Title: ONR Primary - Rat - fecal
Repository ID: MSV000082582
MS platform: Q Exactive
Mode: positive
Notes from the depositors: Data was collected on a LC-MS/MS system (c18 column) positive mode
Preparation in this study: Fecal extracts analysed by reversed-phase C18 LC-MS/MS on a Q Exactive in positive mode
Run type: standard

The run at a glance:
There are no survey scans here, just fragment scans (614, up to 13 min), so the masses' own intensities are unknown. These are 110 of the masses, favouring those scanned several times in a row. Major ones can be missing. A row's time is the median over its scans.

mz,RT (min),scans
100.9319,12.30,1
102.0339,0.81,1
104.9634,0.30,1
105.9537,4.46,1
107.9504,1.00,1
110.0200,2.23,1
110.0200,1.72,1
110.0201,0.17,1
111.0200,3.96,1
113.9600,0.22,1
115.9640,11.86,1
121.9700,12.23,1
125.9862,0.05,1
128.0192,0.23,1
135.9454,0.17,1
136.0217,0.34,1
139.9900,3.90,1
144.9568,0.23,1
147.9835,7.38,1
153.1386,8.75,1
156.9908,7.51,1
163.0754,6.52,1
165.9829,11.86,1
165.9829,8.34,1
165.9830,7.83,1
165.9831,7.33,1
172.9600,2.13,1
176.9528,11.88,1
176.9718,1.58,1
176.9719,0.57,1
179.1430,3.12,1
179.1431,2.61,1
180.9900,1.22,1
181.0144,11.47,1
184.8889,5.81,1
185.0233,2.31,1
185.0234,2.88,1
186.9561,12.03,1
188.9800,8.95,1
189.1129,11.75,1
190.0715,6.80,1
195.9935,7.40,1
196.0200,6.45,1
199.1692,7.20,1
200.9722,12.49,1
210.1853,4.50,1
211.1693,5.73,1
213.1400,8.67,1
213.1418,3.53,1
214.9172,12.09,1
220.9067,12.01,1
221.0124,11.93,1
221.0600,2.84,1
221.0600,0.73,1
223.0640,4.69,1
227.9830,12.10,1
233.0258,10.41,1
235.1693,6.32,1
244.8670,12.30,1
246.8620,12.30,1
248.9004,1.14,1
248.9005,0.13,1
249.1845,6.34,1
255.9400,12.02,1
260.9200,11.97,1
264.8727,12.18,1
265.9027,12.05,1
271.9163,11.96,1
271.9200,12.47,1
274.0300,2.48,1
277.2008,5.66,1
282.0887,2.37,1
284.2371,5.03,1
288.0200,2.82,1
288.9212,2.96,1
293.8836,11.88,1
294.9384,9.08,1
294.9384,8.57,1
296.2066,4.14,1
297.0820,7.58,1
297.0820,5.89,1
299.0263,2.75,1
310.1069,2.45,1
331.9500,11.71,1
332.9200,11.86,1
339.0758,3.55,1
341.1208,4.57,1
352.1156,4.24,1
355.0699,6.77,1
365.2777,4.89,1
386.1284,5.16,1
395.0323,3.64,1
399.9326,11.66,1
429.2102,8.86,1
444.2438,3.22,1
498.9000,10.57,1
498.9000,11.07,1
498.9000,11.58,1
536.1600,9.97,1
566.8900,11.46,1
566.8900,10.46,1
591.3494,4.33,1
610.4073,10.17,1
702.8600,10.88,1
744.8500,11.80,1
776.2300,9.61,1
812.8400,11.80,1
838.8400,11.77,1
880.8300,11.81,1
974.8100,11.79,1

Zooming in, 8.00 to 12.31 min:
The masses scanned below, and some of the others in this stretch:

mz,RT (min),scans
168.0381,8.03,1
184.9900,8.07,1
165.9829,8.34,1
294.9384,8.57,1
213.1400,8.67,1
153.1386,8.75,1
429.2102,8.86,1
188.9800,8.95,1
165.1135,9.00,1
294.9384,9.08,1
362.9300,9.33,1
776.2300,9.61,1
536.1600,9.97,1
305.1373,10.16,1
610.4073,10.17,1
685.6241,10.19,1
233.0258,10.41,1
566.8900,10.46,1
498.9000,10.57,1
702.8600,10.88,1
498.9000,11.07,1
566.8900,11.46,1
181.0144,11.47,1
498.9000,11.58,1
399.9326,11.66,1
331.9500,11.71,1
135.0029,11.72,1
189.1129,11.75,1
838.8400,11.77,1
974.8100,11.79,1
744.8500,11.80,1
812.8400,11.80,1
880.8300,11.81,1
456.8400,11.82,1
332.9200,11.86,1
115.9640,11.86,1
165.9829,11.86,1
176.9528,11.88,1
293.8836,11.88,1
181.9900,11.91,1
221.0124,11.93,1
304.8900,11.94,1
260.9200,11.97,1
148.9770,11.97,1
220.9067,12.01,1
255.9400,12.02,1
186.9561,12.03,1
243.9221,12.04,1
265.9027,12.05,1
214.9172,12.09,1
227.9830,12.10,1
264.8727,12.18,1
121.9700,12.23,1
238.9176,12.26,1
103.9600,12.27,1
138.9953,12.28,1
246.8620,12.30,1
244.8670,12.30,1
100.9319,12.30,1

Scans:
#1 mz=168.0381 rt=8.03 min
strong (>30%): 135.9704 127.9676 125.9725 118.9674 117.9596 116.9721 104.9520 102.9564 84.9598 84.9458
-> Likely inorganic or metal-containing ion.

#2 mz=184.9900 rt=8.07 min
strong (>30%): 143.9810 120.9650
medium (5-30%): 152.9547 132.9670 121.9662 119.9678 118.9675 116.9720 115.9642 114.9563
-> Likely inorganic or metal-containing ion.

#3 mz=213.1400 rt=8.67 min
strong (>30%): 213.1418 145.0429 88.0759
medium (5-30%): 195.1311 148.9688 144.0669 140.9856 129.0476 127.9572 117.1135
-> No formula scored well. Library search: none.

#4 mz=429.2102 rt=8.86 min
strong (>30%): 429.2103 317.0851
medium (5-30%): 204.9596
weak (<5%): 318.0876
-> Likely formula C20H38O4S2 ([M+Na]+, ion C20H38NaO4S2+).
Assigned peaks: m/z 204.9596 C4H6NaO4S2+; m/z 317.0851 C12H22NaO4S2+; m/z 429.2103 C20H38NaO4S2+ precursor
Structure candidates for C20H38O4S2 [M+Na]+, most likely first: CCCCC(CC)COC(=O)CSSCC(=O)OCC(CC)CCCC (0.25); CCCCC(CC)COC(=O)C(S)C(S)C(=O)OCC(CC)CCCC (in silico) (0.04); something else (0.71)

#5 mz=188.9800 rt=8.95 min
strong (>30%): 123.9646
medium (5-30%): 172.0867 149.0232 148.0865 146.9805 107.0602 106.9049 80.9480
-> Likely inorganic or metal-containing ion.

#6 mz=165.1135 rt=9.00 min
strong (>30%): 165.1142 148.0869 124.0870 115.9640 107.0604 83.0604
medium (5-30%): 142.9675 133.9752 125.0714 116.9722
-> Best ion formula, uncertain: C8H13N4+.
Assigned peaks: m/z 83.0604 C4H7N2+; m/z 107.0604 C6H7N2+; m/z 124.0870 C6H10N3+; m/z 148.0869 C8H10N3+; m/z 165.1142 C8H13N4+ precursor

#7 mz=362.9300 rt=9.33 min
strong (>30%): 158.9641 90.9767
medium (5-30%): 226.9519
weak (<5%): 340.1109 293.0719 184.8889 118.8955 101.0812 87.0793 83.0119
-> Likely salt cluster ion.

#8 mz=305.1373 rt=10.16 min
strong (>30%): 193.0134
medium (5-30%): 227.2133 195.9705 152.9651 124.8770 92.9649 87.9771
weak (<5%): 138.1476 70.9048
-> Best ion formula, uncertain: C17H21O5+. A better scan would help confirm this.
Assigned peaks: m/z 193.0134 C9H5O5+

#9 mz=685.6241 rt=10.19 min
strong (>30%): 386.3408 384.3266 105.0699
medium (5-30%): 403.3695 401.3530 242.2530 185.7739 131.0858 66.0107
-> Likely formula C44H80N2O3 ([M+H]+, ion C44H81N2O3+). Likely class: Fatty Acyls.
Assigned peaks: m/z 105.0699 C8H9+; m/z 131.0858 C10H11+; m/z 384.3266 C26H42NO+; m/z 386.3408 C26H44NO+; m/z 401.3530 C26H45N2O+; m/z 403.3695 C26H47N2O+

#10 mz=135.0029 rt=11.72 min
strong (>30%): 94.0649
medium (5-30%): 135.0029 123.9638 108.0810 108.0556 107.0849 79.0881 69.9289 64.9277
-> No formula scored well. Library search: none.

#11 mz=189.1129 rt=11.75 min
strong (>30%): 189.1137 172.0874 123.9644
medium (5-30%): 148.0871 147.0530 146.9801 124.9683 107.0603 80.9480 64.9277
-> Ion formula C10H13N4+; adduct and structure open. A better scan would help confirm this.

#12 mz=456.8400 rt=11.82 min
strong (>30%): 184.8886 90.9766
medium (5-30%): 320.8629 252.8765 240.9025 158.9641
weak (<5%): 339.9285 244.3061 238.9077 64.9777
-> Likely inorganic or metal-containing ion.

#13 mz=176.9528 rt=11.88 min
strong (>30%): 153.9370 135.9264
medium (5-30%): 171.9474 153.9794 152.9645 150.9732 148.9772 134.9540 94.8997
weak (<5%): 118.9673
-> Likely inorganic or metal-containing ion.

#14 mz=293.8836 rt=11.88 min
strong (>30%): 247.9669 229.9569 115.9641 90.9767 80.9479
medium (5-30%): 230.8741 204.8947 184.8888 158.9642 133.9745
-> Likely inorganic or metal-containing ion.

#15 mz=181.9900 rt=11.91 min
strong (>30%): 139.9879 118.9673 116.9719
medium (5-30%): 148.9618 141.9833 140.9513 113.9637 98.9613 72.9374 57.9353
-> Likely inorganic or metal-containing ion.

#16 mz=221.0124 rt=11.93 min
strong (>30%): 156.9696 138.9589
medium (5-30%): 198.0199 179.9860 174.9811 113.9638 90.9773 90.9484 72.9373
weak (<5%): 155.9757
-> Likely inorganic or metal-containing ion.

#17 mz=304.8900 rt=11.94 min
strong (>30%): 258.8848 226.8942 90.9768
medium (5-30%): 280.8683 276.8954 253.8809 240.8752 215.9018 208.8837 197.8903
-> Likely inorganic or metal-containing ion.

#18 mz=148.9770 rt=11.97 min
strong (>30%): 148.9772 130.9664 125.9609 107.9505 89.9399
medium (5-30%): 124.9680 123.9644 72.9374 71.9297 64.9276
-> Likely inorganic or metal-containing ion.

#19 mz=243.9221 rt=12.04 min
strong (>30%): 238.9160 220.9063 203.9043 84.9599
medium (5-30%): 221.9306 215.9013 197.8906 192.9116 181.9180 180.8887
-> Likely inorganic or metal-containing ion.

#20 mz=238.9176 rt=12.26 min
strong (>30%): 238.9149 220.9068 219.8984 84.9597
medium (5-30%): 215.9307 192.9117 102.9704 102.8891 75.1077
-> Likely inorganic or metal-containing ion.

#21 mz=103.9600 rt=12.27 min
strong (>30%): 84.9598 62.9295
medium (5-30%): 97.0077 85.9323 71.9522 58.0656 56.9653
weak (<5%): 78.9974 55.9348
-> Likely inorganic or metal-containing ion.

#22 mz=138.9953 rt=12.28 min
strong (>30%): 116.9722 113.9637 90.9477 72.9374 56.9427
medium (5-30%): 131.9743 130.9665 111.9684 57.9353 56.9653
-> Likely inorganic or metal-containing ion.

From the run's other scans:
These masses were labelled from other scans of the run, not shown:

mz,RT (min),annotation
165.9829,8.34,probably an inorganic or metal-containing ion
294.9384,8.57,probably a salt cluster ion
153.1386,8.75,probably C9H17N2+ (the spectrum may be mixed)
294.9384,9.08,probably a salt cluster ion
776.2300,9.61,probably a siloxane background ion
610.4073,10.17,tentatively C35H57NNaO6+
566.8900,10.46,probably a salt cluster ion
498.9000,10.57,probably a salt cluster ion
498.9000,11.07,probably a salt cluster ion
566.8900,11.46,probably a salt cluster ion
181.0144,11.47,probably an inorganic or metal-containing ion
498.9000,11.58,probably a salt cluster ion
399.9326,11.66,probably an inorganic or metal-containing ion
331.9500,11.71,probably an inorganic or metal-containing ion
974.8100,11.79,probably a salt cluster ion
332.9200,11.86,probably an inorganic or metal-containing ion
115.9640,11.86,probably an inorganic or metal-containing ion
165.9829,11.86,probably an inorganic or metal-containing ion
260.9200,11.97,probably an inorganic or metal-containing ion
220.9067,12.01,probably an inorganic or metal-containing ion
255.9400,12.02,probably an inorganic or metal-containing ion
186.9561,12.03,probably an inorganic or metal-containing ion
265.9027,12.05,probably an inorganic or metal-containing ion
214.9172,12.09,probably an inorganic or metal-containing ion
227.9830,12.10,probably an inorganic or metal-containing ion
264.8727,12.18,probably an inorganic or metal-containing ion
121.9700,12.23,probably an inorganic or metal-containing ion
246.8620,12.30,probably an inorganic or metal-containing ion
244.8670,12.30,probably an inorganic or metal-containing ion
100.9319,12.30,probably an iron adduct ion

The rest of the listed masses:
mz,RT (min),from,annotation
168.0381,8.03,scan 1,probably an inorganic or metal-containing ion
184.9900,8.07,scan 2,probably an inorganic or metal-containing ion
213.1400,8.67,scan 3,unlabelled
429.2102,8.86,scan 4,probably C20H38O4S2 [M+Na]+
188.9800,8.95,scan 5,probably an inorganic or metal-containing ion
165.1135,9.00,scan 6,tentatively C8H13N4+
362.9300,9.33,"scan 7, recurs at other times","probably a salt cluster ion (perhaps background, or a peak's tail)"
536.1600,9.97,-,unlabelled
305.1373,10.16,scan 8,tentatively C17H21O5+
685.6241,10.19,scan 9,probably C44H80N2O3 [M+H]+
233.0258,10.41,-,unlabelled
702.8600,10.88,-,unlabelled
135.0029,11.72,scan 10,unlabelled
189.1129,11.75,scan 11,probably C10H13N4+
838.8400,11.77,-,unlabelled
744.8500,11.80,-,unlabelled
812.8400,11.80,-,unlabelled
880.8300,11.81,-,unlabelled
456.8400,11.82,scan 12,probably an inorganic or metal-containing ion
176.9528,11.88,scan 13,probably an inorganic or metal-containing ion
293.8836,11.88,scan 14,probably an inorganic or metal-containing ion
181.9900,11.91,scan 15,probably an inorganic or metal-containing ion
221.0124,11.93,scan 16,probably an inorganic or metal-containing ion
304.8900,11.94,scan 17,probably an inorganic or metal-containing ion
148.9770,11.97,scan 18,probably an inorganic or metal-containing ion
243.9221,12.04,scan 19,probably an inorganic or metal-containing ion
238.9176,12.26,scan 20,probably an inorganic or metal-containing ion
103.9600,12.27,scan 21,probably an inorganic or metal-containing ion
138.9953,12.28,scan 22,probably an inorganic or metal-containing ion